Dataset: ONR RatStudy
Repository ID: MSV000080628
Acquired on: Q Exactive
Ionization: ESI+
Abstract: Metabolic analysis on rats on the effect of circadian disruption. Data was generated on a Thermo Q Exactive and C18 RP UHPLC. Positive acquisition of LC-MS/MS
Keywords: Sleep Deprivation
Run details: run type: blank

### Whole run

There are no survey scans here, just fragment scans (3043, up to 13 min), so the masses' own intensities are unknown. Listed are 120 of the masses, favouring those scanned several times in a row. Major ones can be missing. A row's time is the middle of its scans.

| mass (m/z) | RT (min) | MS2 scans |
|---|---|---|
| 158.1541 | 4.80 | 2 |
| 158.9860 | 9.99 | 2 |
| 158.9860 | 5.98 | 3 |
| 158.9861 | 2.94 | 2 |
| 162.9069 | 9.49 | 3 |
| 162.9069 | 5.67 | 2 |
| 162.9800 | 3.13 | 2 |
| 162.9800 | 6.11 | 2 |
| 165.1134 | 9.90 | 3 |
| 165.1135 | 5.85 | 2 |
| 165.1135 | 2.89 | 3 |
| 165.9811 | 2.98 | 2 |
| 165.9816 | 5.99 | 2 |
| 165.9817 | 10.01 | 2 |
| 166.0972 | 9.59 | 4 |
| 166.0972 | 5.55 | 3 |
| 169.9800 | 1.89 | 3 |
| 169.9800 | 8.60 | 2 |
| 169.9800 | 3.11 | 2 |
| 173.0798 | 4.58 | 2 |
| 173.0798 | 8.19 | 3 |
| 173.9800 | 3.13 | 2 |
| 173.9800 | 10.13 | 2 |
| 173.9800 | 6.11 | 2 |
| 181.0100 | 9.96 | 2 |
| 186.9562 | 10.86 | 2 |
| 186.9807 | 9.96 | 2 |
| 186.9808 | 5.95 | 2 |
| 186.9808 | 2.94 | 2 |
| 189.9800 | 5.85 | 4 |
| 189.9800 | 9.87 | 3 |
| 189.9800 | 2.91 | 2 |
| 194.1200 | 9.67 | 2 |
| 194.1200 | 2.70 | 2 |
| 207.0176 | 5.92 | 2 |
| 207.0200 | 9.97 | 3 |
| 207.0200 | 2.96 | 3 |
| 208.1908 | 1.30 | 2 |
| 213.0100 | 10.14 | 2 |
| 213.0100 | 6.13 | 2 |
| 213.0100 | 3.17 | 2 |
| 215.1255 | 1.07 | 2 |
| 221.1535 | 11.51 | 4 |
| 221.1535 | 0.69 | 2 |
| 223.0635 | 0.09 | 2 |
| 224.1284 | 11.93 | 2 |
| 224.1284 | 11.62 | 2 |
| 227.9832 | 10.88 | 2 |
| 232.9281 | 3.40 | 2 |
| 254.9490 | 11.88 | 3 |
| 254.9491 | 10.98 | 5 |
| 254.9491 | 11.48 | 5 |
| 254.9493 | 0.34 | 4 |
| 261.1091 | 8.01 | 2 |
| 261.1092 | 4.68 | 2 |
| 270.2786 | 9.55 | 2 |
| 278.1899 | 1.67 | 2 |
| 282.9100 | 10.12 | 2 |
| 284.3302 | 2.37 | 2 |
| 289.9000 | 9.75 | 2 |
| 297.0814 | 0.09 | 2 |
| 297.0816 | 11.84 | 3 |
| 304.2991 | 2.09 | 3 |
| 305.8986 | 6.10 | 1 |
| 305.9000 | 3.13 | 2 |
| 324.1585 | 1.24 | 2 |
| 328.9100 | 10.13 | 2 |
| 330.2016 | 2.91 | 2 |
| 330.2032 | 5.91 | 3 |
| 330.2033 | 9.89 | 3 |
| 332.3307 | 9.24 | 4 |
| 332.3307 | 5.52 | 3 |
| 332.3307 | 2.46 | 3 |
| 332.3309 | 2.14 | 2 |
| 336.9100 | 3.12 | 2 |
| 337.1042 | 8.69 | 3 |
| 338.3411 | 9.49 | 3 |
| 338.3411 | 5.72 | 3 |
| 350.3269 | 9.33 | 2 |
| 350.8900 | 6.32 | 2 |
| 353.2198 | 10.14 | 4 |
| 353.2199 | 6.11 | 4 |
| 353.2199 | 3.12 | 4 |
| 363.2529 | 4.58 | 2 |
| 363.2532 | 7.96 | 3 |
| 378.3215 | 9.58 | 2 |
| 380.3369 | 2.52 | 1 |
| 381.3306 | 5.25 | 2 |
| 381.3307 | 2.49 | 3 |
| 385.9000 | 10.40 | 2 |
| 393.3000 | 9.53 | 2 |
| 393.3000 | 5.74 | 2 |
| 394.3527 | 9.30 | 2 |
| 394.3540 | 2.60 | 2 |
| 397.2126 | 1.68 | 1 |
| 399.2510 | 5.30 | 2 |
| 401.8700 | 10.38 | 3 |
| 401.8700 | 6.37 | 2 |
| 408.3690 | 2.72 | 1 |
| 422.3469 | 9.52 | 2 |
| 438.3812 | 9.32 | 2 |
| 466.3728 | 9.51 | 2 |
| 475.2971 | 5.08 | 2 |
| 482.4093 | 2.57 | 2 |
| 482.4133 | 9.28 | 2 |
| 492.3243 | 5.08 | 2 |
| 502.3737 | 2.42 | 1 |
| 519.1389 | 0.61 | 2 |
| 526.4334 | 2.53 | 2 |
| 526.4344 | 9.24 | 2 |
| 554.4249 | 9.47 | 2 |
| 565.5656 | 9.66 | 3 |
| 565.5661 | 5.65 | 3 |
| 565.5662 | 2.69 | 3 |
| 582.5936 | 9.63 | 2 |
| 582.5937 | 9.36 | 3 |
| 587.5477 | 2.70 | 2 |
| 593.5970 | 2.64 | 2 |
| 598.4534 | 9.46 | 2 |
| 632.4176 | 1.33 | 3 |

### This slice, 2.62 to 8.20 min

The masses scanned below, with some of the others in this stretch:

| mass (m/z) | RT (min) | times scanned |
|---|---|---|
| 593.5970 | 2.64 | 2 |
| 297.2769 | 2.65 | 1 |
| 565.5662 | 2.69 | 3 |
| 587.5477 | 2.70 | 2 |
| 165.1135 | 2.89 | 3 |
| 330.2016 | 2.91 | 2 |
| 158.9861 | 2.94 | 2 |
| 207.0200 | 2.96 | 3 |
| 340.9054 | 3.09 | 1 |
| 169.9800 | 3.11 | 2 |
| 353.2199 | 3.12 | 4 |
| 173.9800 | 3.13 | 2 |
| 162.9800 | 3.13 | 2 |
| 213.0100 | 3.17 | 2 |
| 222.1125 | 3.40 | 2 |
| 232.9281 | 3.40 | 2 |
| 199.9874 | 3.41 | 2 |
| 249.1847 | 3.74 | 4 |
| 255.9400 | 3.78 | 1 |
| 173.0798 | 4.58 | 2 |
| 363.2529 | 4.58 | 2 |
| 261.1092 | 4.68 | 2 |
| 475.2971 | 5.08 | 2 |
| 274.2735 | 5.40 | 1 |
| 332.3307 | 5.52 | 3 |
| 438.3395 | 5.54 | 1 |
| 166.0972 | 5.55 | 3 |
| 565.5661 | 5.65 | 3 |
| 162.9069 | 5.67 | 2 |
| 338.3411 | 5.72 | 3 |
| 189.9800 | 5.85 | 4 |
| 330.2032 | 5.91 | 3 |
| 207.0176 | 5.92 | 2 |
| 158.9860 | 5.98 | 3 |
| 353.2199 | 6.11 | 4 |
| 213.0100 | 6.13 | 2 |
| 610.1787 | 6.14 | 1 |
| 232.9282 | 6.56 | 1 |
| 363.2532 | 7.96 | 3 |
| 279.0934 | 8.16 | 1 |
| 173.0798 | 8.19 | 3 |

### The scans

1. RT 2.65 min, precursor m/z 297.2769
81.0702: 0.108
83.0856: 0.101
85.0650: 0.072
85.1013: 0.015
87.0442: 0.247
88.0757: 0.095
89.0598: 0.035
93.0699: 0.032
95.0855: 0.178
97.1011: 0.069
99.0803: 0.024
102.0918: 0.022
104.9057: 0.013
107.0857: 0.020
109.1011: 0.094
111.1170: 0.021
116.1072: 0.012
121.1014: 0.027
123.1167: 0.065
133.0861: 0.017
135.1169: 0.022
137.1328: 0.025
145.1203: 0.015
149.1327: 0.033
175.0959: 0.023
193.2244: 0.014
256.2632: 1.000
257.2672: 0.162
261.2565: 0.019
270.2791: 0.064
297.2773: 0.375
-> The ion is C19H37O2+. Some main peaks are unassigned, so the spectrum may be mixed.

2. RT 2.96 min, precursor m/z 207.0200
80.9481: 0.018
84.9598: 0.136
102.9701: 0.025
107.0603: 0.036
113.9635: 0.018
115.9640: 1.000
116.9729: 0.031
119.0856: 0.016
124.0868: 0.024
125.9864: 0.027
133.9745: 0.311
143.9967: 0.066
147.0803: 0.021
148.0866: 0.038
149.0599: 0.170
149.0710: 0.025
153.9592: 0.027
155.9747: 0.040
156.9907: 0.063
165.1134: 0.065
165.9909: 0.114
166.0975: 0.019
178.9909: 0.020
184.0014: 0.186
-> Reads as inorganic or metal-containing ion. This scan alone may not settle the call. Confidence 0.78.

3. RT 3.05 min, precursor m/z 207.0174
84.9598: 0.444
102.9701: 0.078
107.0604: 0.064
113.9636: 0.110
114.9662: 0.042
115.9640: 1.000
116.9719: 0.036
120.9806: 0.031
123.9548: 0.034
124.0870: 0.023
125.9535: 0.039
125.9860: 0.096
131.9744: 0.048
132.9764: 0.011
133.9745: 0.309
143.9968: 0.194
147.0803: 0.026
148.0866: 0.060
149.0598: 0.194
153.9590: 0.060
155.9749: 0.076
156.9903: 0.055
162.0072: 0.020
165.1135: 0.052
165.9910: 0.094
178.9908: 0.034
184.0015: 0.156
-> Reads as inorganic or metal-containing ion. Confidence 0.80.

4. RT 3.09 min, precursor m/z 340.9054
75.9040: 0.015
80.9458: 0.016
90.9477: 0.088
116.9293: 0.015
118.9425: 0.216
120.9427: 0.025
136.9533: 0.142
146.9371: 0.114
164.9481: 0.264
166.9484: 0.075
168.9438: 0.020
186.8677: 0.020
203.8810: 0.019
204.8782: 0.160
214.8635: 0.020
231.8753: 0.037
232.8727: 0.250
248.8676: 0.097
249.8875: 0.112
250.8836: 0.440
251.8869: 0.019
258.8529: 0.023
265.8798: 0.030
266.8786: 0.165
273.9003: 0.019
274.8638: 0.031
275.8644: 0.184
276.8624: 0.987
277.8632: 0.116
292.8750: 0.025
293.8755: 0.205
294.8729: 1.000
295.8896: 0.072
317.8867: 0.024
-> Reads as inorganic or metal-containing ion. Confidence 0.80.

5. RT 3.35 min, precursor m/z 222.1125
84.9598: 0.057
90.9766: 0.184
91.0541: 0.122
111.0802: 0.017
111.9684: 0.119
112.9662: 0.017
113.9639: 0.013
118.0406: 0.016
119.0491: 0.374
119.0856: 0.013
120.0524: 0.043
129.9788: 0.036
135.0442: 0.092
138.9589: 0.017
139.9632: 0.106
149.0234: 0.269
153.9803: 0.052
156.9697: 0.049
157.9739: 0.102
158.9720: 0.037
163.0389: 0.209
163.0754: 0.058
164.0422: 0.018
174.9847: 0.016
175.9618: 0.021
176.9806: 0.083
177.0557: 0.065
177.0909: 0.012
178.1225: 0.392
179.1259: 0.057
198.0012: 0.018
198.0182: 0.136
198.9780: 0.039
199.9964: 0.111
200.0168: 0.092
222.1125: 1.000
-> Tentative composition C12H16NO3+. Confidence 0.69.
Peak assignments:
91.0541 C7H7+ (C5H9NO3 lost)
111.0802 C7H11O+ (C5H5NO2 lost)
119.0491 C8H7O+ (C4H9NO2 lost)
135.0442 C8H7O2+ (C4H9NO lost)
149.0234 C8H5O3+ (C4H11N lost)
163.0389 C9H7O3+ (C3H9N lost)
163.0754 C10H11O2+ (C2H5NO lost)
177.0557 C10H9O3+ (C2H7N lost)
178.1225 C11H16NO+ (CO2 lost)
222.1125 precursor

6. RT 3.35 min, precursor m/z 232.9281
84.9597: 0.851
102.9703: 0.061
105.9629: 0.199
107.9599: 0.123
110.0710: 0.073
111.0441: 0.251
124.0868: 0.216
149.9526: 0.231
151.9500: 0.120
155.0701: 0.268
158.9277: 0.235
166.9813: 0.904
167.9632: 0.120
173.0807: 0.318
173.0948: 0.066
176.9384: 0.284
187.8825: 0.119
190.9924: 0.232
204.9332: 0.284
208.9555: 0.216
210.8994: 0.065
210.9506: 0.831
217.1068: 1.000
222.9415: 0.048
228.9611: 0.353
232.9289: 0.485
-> Reads as inorganic or metal-containing ion. Confidence 0.80.

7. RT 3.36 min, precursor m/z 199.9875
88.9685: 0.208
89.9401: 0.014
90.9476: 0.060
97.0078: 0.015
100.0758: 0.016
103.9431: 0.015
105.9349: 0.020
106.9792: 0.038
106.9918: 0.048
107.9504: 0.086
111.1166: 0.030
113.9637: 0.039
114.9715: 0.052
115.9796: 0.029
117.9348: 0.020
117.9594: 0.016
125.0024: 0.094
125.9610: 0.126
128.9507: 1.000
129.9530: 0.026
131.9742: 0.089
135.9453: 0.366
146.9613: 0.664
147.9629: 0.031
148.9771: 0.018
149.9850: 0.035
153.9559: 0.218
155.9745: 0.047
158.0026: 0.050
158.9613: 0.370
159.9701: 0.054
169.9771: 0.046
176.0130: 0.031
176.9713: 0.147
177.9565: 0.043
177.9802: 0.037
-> Reads as inorganic or metal-containing ion. Confidence 0.80.

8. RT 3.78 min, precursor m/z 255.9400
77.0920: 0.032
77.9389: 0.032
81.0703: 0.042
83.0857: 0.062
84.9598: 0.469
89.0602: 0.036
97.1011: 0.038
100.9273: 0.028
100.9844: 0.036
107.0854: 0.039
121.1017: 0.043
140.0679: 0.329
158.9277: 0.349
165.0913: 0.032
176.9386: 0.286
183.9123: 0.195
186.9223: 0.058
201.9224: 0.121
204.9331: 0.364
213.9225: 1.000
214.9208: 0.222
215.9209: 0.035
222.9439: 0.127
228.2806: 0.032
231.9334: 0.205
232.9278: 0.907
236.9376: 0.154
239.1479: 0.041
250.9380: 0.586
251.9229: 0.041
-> Reads as inorganic or metal-containing ion. Confidence 0.80.

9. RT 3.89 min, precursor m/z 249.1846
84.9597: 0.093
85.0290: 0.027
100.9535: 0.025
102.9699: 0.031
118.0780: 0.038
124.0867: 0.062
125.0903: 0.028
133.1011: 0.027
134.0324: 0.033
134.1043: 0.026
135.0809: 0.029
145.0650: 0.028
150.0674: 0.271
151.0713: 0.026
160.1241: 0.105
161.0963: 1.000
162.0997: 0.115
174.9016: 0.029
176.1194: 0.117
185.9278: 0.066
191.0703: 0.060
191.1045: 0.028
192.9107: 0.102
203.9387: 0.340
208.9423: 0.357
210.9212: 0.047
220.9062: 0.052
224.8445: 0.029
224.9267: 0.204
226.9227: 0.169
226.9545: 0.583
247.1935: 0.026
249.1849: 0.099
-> Ion C16H25O2+, likely [M+H]+ of C16H24O2; structure open. Some main peaks are unassigned, so the spectrum may be mixed.

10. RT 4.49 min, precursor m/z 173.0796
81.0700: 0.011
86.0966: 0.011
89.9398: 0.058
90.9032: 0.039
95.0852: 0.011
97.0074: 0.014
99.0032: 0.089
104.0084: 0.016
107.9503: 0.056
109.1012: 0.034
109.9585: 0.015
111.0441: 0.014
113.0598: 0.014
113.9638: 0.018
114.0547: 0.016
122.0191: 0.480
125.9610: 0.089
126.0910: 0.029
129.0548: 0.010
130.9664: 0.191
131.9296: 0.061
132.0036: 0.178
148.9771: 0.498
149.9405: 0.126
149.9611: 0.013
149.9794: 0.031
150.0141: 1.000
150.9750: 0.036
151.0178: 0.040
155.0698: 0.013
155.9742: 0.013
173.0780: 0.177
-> Tentative composition C8H13O4+. The call may need more than this one scan. Some main peaks are unassigned, so the spectrum may be mixed.

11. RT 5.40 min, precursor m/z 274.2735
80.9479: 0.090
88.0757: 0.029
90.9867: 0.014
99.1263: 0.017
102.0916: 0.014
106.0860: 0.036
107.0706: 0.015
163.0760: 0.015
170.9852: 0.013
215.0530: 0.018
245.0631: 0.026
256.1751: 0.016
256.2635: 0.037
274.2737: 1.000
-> Tentative composition C16H36NO2+.

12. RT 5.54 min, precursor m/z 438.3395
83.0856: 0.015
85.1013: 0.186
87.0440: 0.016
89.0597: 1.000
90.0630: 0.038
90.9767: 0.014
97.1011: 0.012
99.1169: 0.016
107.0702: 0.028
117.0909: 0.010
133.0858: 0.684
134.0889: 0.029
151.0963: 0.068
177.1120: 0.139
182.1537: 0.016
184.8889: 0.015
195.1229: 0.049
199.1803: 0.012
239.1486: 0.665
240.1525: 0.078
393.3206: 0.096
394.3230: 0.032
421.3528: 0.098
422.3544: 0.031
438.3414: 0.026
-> Tentative composition C22H48NO7+. Confidence 0.53.
Peak assignments:
85.1013 C6H13+
89.0597 C4H9O2+
133.0858 C6H13O3+
151.0963 C6H15O4+
177.1120 C8H17O4+
195.1229 C8H19O5+
239.1486 C10H23O6+ (C12H25NO lost)
393.3206 C21H45O6+ (CH3NO lost)
438.3414 precursor

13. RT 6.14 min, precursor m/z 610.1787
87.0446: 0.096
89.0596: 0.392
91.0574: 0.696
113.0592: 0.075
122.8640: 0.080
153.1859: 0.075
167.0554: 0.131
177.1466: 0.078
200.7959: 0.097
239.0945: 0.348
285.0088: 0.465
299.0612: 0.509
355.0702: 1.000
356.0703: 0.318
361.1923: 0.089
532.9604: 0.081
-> Low-mass fragments fit 89.0596 C4H9O2+, 87.0446 C4H7O2+. Possible markers: 89.0596 (polyethylene glycol unit).

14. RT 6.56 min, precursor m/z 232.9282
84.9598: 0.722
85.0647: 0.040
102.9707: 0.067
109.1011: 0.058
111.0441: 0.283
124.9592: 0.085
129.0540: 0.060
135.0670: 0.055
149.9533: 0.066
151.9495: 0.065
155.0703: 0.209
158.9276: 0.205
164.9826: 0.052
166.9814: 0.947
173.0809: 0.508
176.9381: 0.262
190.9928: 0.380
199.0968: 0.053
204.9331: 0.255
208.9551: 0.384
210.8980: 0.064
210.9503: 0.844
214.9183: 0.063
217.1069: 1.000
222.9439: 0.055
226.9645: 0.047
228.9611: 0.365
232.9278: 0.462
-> Reads as inorganic or metal-containing ion. Confidence 0.80.

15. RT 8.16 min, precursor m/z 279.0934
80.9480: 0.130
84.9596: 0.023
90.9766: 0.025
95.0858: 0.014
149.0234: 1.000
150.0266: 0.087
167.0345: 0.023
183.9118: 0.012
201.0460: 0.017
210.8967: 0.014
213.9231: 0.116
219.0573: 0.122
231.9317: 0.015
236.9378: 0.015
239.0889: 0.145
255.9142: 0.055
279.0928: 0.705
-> Tentative composition C18H16OP+. The call may need more than this one scan. Some main peaks are unassigned, so the spectrum may be mixed.

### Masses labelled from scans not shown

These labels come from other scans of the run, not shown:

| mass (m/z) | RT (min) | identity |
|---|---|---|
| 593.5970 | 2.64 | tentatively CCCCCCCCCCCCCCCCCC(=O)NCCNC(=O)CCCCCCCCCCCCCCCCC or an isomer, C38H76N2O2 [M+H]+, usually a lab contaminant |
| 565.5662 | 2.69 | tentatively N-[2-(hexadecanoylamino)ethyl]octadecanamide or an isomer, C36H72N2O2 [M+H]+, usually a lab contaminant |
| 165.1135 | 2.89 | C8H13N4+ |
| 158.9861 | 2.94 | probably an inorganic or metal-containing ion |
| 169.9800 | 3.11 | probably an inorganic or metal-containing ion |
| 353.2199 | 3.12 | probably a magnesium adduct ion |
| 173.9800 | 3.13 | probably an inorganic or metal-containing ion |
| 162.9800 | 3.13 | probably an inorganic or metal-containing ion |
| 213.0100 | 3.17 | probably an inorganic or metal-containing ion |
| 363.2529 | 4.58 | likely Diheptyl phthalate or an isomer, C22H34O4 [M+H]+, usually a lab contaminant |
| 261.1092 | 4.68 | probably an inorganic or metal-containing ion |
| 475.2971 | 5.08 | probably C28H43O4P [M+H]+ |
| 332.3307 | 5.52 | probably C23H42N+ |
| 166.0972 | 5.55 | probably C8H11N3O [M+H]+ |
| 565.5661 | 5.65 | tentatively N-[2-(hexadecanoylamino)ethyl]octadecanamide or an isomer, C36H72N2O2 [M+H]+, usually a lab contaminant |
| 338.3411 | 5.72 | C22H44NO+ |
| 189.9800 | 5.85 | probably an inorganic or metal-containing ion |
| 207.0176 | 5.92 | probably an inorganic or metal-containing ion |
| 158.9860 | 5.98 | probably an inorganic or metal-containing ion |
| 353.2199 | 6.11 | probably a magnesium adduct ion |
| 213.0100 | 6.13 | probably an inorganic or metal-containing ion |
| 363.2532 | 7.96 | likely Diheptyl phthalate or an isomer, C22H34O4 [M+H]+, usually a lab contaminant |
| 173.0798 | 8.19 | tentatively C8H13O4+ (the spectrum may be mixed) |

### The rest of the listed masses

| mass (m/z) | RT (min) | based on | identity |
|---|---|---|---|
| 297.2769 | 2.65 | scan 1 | probably C19H37O2+ (the spectrum may be mixed) |
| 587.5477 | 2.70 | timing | probably [M+Na]+ of the molecule that gives 565.5662 (tentatively N-[2-(hexadecanoylamino)ethyl]octadecanamide or an isomer), usually a lab contaminant |
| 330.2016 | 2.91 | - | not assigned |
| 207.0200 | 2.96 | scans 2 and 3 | probably an inorganic or metal-containing ion |
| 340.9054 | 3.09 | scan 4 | probably an inorganic or metal-containing ion |
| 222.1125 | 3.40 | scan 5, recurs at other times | tentatively C12H16NO3+ (perhaps background, or a peak's tail) |
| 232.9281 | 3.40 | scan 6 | probably an inorganic or metal-containing ion |
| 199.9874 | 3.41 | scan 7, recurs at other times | probably an inorganic or metal-containing ion (perhaps background, or a peak's tail) |
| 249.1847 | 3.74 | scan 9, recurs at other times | probably C16H24O2 [M+H]+ (the spectrum may be mixed) (perhaps background, or a peak's tail) |
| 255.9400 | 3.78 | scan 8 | probably an inorganic or metal-containing ion |
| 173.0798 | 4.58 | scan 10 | tentatively C8H13O4+ (the spectrum may be mixed) |
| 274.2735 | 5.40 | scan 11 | tentatively C16H36NO2+ |
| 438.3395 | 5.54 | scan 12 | tentatively C22H48NO7+ |
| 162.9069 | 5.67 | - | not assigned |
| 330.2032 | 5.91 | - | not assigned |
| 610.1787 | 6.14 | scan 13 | not assigned |
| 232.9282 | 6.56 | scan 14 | probably an inorganic or metal-containing ion |
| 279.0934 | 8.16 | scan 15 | tentatively C18H16OP+ (the spectrum may be mixed) |

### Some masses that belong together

- At 2.69 min, 2 masses probably come from one molecule, tentatively N-[2-(hexadecanoylamino)ethyl]octadecanamide or an isomer (C36H72N2O2), usually a lab contaminant: 565.5662 [M+H]+ and 587.5477 [M+Na]+.